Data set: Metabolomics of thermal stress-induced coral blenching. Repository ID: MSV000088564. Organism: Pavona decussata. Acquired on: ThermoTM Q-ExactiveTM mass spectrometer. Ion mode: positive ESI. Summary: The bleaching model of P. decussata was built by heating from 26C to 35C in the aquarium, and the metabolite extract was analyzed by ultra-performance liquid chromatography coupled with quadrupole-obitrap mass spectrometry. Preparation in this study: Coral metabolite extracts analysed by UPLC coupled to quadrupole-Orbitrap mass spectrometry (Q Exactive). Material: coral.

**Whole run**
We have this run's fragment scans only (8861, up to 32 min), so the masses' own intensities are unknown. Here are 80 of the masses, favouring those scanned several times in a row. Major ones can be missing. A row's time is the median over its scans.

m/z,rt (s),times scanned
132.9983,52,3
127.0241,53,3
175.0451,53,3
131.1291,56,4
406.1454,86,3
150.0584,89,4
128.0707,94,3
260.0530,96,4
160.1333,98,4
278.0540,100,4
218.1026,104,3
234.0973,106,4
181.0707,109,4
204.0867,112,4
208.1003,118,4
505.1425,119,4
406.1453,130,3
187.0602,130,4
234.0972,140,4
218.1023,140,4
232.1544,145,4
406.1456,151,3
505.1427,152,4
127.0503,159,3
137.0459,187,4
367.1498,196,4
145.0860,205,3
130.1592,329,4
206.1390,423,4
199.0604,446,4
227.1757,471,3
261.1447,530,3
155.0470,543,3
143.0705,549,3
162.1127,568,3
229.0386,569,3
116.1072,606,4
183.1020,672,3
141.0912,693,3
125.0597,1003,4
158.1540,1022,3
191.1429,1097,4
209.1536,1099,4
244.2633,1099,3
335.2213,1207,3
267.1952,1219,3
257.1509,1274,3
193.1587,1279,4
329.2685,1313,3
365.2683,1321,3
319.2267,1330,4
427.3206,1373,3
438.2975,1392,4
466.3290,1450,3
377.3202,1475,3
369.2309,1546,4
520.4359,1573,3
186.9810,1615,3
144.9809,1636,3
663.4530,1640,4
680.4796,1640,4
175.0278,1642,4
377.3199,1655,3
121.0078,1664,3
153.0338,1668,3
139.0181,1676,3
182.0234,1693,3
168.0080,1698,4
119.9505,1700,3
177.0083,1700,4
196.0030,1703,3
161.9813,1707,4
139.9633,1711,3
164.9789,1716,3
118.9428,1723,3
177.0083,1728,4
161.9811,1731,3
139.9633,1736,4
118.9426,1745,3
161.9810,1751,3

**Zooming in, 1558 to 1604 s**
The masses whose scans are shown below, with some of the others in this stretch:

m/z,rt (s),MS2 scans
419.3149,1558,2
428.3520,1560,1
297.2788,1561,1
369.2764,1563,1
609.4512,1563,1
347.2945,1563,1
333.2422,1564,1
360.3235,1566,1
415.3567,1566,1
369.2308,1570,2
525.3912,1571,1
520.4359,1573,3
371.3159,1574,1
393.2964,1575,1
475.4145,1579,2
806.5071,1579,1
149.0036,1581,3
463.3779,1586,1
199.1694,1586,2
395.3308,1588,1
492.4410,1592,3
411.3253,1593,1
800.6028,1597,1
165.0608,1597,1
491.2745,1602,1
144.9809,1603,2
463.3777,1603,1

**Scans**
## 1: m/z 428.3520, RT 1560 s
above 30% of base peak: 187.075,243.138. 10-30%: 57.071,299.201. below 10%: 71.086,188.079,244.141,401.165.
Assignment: C28H46NO2+; most likely C28H42O2 as [M+NH4]+. No structure assigned. Confidence 0.83.
Candidates for C28H42O2 [M+NH4]+, with the chance of each:
- 2,6-ditert-butyl-4-(3,5-ditert-butyl-4-hydroxyphenyl)phenol, CC(C)(C)c1cc(-c2cc(C(C)(C)C)c(O)c(C(C)(C)C)c2)cc(C(C)(C)C)c1O (23%)
- 2,4-ditert-butyl-6-(3,5-ditert-butyl-2-hydroxyphenyl)phenol, CC(C)(C)c1cc(-c2cc(C(C)(C)C)cc(C(C)(C)C)c2O)c(O)c(C(C)(C)C)c1 (11%)
- 2,4-ditert-butyl-1-(2,4-ditert-butylphenyl)peroxybenzene, CC(C)(C)c1ccc(OOc2ccc(C(C)(C)C)cc2C(C)(C)C)c(C(C)(C)C)c1 (7%)
- CC(C)(C)Oc1cc(-c2cc(OC(C)(C)C)cc(C(C)(C)C)c2)cc(C(C)(C)C)c1 (4%)
- not listed (55%)
Peak assignments:
- 299.201: C20H27O2+
- 243.138: C16H19O2+
- 187.075: C12H11O2+
- 57.071: C4H9+

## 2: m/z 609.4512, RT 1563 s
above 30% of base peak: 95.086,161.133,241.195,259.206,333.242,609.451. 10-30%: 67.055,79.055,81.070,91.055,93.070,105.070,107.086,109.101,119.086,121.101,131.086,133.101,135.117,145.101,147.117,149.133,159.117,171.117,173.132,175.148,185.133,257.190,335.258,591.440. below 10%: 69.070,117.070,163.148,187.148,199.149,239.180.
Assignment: Ion formula probably C39H61O5+.
Peak assignments:
- 609.451: C39H61O5+ (precursor)
- 591.440: C39H59O4+
- 335.258: C21H35O3+
- 333.242: C21H33O3+
- 259.206: C18H27O+
- 257.190: C18H25O+
- 241.195: C18H25+
- 239.180: C18H23+
- 199.149: C15H19+
- 187.148: C14H19+
- 185.133: C14H17+
- 175.148: C13H19+
- 173.132: C13H17+
- 171.117: C13H15+
- 163.148: C12H19+
- 161.133: C12H17+
- 159.117: C12H15+
- 149.133: C11H17+
- 147.117: C11H15+
- 145.101: C11H13+
- 135.117: C10H15+
- 133.101: C10H13+
- 131.086: C10H11+
- 121.101: C9H13+
- 119.086: C9H11+
- 117.070: C9H9+
- 109.101: C8H13+
- 107.086: C8H11+
- 105.070: C8H9+
- 95.086: C7H11+
- 93.070: C7H9+
- 91.055: C7H7+
- 81.070: C6H9+
- 79.055: C6H7+
- 69.070: C5H9+
- 67.055: C5H7+

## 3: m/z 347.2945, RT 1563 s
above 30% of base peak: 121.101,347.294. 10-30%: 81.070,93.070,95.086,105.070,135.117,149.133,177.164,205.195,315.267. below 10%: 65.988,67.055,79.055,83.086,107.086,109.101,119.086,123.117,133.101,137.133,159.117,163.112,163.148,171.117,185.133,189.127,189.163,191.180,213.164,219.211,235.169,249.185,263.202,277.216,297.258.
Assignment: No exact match. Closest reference: FA 22:4 ([M+H]+ 333.2788), shifted by +14.0157 (+CH2). Formula C23H38O2, [M+H]+. Most simply one more CH2 (methylated form or homolog), position undetermined. Treat the relationship as a lead only.
Peak assignments:
- 347.294: C23H39O2+ (precursor)
- 297.258: C22H33+
- 277.216: C18H29O2+
- 263.202: C17H27O2+
- 249.185: C16H25O2+
- 235.169: C15H23O2+
- 219.211: C16H27+
- 205.195: C15H25+
- 191.180: C14H23+
- 189.163: C14H21+
- 189.127: C13H17O+
- 185.133: C14H17+
- 177.164: C13H21+
- 171.117: C13H15+
- 163.148: C12H19+
- 163.112: C11H15O+
- 149.133: C11H17+
- 137.133: C10H17+
- 135.117: C10H15+
- 133.101: C10H13+
- 123.117: C9H15+
- 121.101: C9H13+
- 119.086: C9H11+
- 109.101: C8H13+
- 107.086: C8H11+
- 105.070: C8H9+
- 95.086: C7H11+
- 93.070: C7H9+
- 83.086: C6H11+
- 81.070: C6H9+
- 79.055: C6H7+

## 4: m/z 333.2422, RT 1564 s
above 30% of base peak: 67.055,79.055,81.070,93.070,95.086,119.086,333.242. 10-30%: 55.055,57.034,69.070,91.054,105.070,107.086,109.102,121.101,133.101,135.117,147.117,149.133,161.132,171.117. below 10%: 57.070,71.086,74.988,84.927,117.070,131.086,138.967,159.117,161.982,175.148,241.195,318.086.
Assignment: Ion formula C21H33O3+; adduct and structure open. Confidence 1.00.
Peak assignments:
- 333.242: C21H33O3+ (precursor)
- 241.195: C18H25+
- 175.148: C13H19+
- 171.117: C13H15+
- 161.132: C12H17+
- 159.117: C12H15+
- 149.133: C11H17+
- 147.117: C11H15+
- 135.117: C10H15+
- 133.101: C10H13+
- 131.086: C10H11+
- 121.101: C9H13+
- 119.086: C9H11+
- 117.070: C9H9+
- 109.102: C8H13+
- 107.086: C8H11+
- 105.070: C8H9+
- 95.086: C7H11+
- 93.070: C7H9+
- 91.054: C7H7+
- 81.070: C6H9+
- 79.055: C6H7+
- 71.086: C5H11+
- 69.070: C5H9+
- 67.055: C5H7+
- 57.070: C4H9+
- 57.034: C3H5O+
- 55.055: C4H7+

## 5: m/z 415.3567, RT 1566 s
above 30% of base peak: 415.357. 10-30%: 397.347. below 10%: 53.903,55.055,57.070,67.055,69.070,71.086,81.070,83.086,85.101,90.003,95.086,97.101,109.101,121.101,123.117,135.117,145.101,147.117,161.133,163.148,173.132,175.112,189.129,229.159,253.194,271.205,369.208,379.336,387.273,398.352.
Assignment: C28H47O2+; most likely C28H46O2 as [M+H]+. No structure assigned. Confidence 0.86. Likely class: Steroids and steroid derivatives.
Candidates for C28H46O2 [M+H]+, with the chance of each:
- CC(C)C(C)CCC(C)C1CCC2C3C(C=O)=C4CC(O)CCC4(C)C3CCC12C (4%)
- 7-Ketocampesterol, CC(C)C(C)CCC(C)C1CCC2C3C(=O)C=C4CC(O)CCC4(C)C3CCC12C (4%)
- CC(CCCC(C)(C)C)C1CCC2C3C(=O)C=C4CC(O)CCC4(C)C3CCC12C (3%)
- not listed (89%)
Peak assignments:
- 415.357: C28H47O2+ (precursor)
- 397.347: C28H45O+
- 379.336: C28H43+
- 229.159: C16H21O+
- 189.129: C13H17O+
- 175.112: C12H15O+
- 173.132: C13H17+
- 163.148: C12H19+
- 161.133: C12H17+
- 147.117: C11H15+
- 145.101: C11H13+
- 135.117: C10H15+
- 123.117: C9H15+
- 121.101: C9H13+
- 109.101: C8H13+
- 97.101: C7H13+
- 95.086: C7H11+
- 85.101: C6H13+
- 83.086: C6H11+
- 81.070: C6H9+
- 71.086: C5H11+
- 69.070: C5H9+
- 67.055: C5H7+
- 57.070: C4H9+
- 55.055: C4H7+

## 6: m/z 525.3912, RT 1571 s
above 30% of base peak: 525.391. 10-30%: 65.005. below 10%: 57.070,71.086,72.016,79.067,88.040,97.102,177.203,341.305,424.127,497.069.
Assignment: Ion formula C32H54NaO4+; adduct and structure open. Another ion of the same compound would help confirm this.

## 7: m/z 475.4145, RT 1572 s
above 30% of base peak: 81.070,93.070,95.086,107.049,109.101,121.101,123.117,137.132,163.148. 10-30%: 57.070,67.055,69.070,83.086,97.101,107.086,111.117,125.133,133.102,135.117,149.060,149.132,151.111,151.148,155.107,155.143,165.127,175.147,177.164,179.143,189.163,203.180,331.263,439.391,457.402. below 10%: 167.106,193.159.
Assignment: Ion formula C31H55O3+; adduct and structure open. Confidence 0.98.
Peak assignments:
- 331.263: C22H35O2+
- 203.180: C15H23+
- 193.159: C13H21O+
- 189.163: C14H21+
- 179.143: C12H19O+
- 177.164: C13H21+
- 167.106: C10H15O2+
- 165.127: C11H17O+
- 163.148: C12H19+
- 155.143: C10H19O+
- 155.107: C9H15O2+
- 151.148: C11H19+
- 151.111: C10H15O+
- 149.132: C11H17+
- 149.060: C9H9O2+
- 137.132: C10H17+
- 135.117: C10H15+
- 133.102: C10H13+
- 125.133: C9H17+
- 123.117: C9H15+
- 121.101: C9H13+
- 111.117: C8H15+
- 109.101: C8H13+
- 107.086: C8H11+
- 107.049: C7H7O+
- 97.101: C7H13+
- 95.086: C7H11+
- 93.070: C7H9+
- 83.086: C6H11+
- 81.070: C6H9+
- 69.070: C5H9+
- 67.055: C5H7+
- 57.070: C4H9+

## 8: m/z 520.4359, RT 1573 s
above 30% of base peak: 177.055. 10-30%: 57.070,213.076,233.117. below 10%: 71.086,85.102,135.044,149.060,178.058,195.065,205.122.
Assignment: C32H58NO4+; most likely C32H54O4 as [M+NH4]+. No structure assigned. Confidence 0.95.
Peak assignments:
- 233.117: C14H17O3+
- 205.122: C13H17O2+
- 195.065: C10H11O4+
- 177.055: C10H9O3+
- 149.060: C9H9O2+
- 85.102: C6H13+
- 71.086: C5H11+
- 57.070: C4H9+

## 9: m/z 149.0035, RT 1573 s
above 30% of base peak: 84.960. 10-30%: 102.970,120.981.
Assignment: Likely inorganic or metal-containing ion. Confidence 0.80.

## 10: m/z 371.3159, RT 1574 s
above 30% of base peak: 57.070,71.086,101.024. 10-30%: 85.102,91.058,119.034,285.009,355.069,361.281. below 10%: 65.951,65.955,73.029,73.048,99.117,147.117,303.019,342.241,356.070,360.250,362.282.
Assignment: C22H43O4+; most likely C22H42O4 as [M+H]+. No structure assigned. Confidence 0.99. Likely class: Fatty Acyls.
Candidates for C22H42O4 [M+H]+, with the chance of each:
- 4-octadecoxy-4-oxobutanoic acid, CCCCCCCCCCCCCCCCCCOC(=O)CCC(=O)O (14%)
- 1-O-ethyl 4-O-hexadecyl butanedioate, CCCCCCCCCCCCCCCCOC(=O)CCC(=O)OCC (7%)
- not listed (79%)
Peak assignments:
- 119.034: C4H7O4+
- 101.024: C4H5O3+
- 85.102: C6H13+
- 73.029: C3H5O2+
- 71.086: C5H11+
- 57.070: C4H9+

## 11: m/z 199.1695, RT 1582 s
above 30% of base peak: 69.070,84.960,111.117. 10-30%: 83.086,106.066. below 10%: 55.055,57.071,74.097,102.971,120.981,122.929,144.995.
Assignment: Ion formula C12H23O2+; adduct and structure open. Confidence 1.00.
Candidates, with the chance of each:
- CC(C)C(=O)OCC(C)(C)C(O)C(C)C as [M+H-H2O]+ (16%)
- (1-hydroxy-2,2,4-trimethylpentan-3-yl) 2-methylpropanoate, CC(C)C(=O)OC(C(C)C)C(C)(C)CO as [M+H-H2O]+ (7%)
- [(Z)-oct-5-enyl] 2-methylpropanoate, CCC=CCCCCOC(=O)C(C)C as [M+H]+ (4%)
- not listed (73%)
Peak assignments:
- 111.117: C8H15+
- 83.086: C6H11+
- 69.070: C5H9+
- 57.071: C4H9+
- 55.055: C4H7+

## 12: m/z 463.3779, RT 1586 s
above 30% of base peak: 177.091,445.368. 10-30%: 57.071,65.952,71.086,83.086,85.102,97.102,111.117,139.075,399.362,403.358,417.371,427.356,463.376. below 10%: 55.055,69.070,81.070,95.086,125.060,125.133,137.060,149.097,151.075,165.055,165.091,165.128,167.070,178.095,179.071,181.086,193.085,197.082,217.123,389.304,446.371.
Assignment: Ion formula C29H51O4+; adduct and structure open. Confidence 0.94.
Peak assignments:
- 463.376: C29H51O4+ (precursor)
- 445.368: C29H49O3+
- 403.358: C27H47O2+
- 399.362: C28H47O+
- 217.123: C14H17O2+
- 197.082: C10H13O4+
- 181.086: C10H13O3+
- 179.071: C10H11O3+
- 177.091: C11H13O2+
- 167.070: C9H11O3+
- 165.128: C11H17O+
- 165.091: C10H13O2+
- 165.055: C9H9O3+
- 151.075: C9H11O2+
- 139.075: C8H11O2+
- 137.060: C8H9O2+
- 125.133: C9H17+
- 125.060: C7H9O2+
- 111.117: C8H15+
- 97.102: C7H13+
- 95.086: C7H11+
- 85.102: C6H13+
- 83.086: C6H11+
- 81.070: C6H9+
- 71.086: C5H11+
- 69.070: C5H9+
- 57.071: C4H9+
- 55.055: C4H7+

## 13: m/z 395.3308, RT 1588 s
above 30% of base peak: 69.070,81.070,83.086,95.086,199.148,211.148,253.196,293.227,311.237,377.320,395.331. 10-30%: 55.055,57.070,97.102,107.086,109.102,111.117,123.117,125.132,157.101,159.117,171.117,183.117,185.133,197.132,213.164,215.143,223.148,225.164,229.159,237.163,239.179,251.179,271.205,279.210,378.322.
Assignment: Ion formula C28H43O+; adduct and structure open. Confidence 0.99.
Peak assignments:
- 395.331: C28H43O+ (precursor)
- 377.320: C28H41+
- 311.237: C22H31O+
- 293.227: C22H29+
- 271.205: C19H27O+
- 253.196: C19H25+
- 251.179: C19H23+
- 239.179: C18H23+
- 237.163: C18H21+
- 229.159: C16H21O+
- 225.164: C17H21+
- 223.148: C17H19+
- 215.143: C15H19O+
- 213.164: C16H21+
- 211.148: C16H19+
- 199.148: C15H19+
- 197.132: C15H17+
- 185.133: C14H17+
- 183.117: C14H15+
- 171.117: C13H15+
- 159.117: C12H15+
- 157.101: C12H13+
- 125.132: C9H17+
- 123.117: C9H15+
- 111.117: C8H15+
- 109.102: C8H13+
- 107.086: C8H11+
- 97.102: C7H13+
- 95.086: C7H11+
- 83.086: C6H11+
- 81.070: C6H9+
- 69.070: C5H9+
- 57.070: C4H9+
- 55.055: C4H7+

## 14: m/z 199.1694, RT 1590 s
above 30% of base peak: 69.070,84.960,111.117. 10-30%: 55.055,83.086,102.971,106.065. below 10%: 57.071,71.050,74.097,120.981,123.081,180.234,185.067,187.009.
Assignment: Ion formula C12H23O2+; adduct and structure open. Confidence 1.00.
Candidates, with the chance of each:
- CC(C)C(=O)OCC(C)(C)C(O)C(C)C as [M+H-H2O]+ (16%)
- (1-hydroxy-2,2,4-trimethylpentan-3-yl) 2-methylpropanoate, CC(C)C(=O)OC(C(C)C)C(C)(C)CO as [M+H-H2O]+ (7%)
- [(Z)-oct-5-enyl] 2-methylpropanoate, CCC=CCCCCOC(=O)C(C)C as [M+H]+ (4%)
- not listed (73%)
Peak assignments:
- 111.117: C8H15+
- 83.086: C6H11+
- 71.050: C4H7O+
- 69.070: C5H9+
- 57.071: C4H9+
- 55.055: C4H7+

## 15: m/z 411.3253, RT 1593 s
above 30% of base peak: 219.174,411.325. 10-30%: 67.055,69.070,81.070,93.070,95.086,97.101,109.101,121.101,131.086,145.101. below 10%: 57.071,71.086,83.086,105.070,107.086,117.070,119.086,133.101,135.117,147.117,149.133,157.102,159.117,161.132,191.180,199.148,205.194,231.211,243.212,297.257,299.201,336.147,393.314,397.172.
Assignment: Precursor ion composition C28H43O2+; no structure assigned.
Peak assignments:
- 411.325: C28H43O2+ (precursor)
- 299.201: C20H27O2+
- 297.257: C22H33+
- 243.212: C18H27+
- 231.211: C17H27+
- 219.174: C15H23O+
- 199.148: C15H19+
- 191.180: C14H23+
- 161.132: C12H17+
- 159.117: C12H15+
- 157.102: C12H13+
- 149.133: C11H17+
- 147.117: C11H15+
- 145.101: C11H13+
- 135.117: C10H15+
- 133.101: C10H13+
- 131.086: C10H11+
- 121.101: C9H13+
- 119.086: C9H11+
- 117.070: C9H9+
- 109.101: C8H13+
- 107.086: C8H11+
- 105.070: C8H9+
- 97.101: C7H13+
- 95.086: C7H11+
- 93.070: C7H9+
- 83.086: C6H11+
- 81.070: C6H9+
- 71.086: C5H11+
- 69.070: C5H9+
- 67.055: C5H7+
- 57.071: C4H9+

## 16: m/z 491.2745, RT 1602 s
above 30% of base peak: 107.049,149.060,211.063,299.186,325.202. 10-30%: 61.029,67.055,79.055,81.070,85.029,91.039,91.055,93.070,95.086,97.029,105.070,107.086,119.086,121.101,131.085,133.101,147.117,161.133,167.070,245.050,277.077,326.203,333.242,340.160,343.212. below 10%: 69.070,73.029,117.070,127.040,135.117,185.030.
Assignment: Tentative formulas, best first: C26H39N2O7+ 0.55. Under C26H39N2O7+: fragment formulas: 343.212 C18H31O6+, 325.202 C18H29O5+, 299.186 C16H27O5+, 167.070 C9H11O3+, 161.133 C12H17+, 149.060 C9H9O2+, 147.117 C11H15+, 135.117 C10H15+, 133.101 C10H13+, 127.040 C6H7O3+, 121.101 C9H13+, 119.086 C9H11+, 117.070 C9H9+, 107.086 C8H11+, 107.049 C7H7O+, 105.070 C8H9+, 97.029 C5H5O2+, 95.086 C7H11+, 93.070 C7H9+, 91.055 C7H7+, 91.039 C3H7O3+, 85.029 C4H5O2+, 81.070 C6H9+, 79.055 C6H7+, 73.029 C3H5O2+, 69.070 C5H9+, 67.055 C5H7+, 61.029 C2H5O2+.

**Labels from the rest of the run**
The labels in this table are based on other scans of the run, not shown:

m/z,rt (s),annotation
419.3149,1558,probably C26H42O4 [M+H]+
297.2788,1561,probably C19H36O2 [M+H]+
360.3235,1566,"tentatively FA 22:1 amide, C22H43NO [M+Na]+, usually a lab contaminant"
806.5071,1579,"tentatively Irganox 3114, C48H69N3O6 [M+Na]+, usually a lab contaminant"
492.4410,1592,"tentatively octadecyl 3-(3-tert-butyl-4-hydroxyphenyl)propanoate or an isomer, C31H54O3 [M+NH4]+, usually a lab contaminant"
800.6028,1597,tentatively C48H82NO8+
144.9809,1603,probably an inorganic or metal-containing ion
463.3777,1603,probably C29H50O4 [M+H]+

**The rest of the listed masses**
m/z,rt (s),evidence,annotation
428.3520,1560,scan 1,probably C28H42O2 [M+NH4]+
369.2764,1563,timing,probably [M+Na]+ of the molecule that gives 347.2945 (C23H38O2)
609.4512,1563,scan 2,tentatively C39H61O5+
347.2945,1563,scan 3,probably C23H38O2 [M+H]+
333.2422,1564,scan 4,C21H33O3+
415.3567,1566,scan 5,probably C28H46O2 [M+H]+
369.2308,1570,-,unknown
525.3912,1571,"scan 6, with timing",probably [M+Na]+ of the molecule that gives 520.4359 (C32H54O4)
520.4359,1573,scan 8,probably C32H54O4 [M+NH4]+
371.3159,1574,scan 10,probably C22H42O4 [M+H]+
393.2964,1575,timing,probably [M+Na]+ of the molecule that gives 371.3159 (C22H42O4)
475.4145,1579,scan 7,C31H55O3+
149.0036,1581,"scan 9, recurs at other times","probably an inorganic or metal-containing ion (perhaps background, or a peak's tail)"
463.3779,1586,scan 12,C29H51O4+
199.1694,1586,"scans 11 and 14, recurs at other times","C12H23O2+ (perhaps background, or a peak's tail)"
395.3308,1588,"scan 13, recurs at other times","C28H43O+ (perhaps background, or a peak's tail)"
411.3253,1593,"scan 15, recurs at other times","C28H43O2+ (perhaps background, or a peak's tail)"
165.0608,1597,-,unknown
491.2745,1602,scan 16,unknown

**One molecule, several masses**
- At 1563 s, 2 masses probably come from one molecule, C23H38O2: 347.2945 [M+H]+ and 369.2764 [M+Na]+.
- At 1573 s, 2 masses probably come from one molecule, C32H54O4: 520.4359 [M+NH4]+ and 525.3912 [M+Na]+.
- At 1574 s, 2 masses probably come from one molecule, C22H42O4: 371.3159 [M+H]+ and 393.2964 [M+Na]+.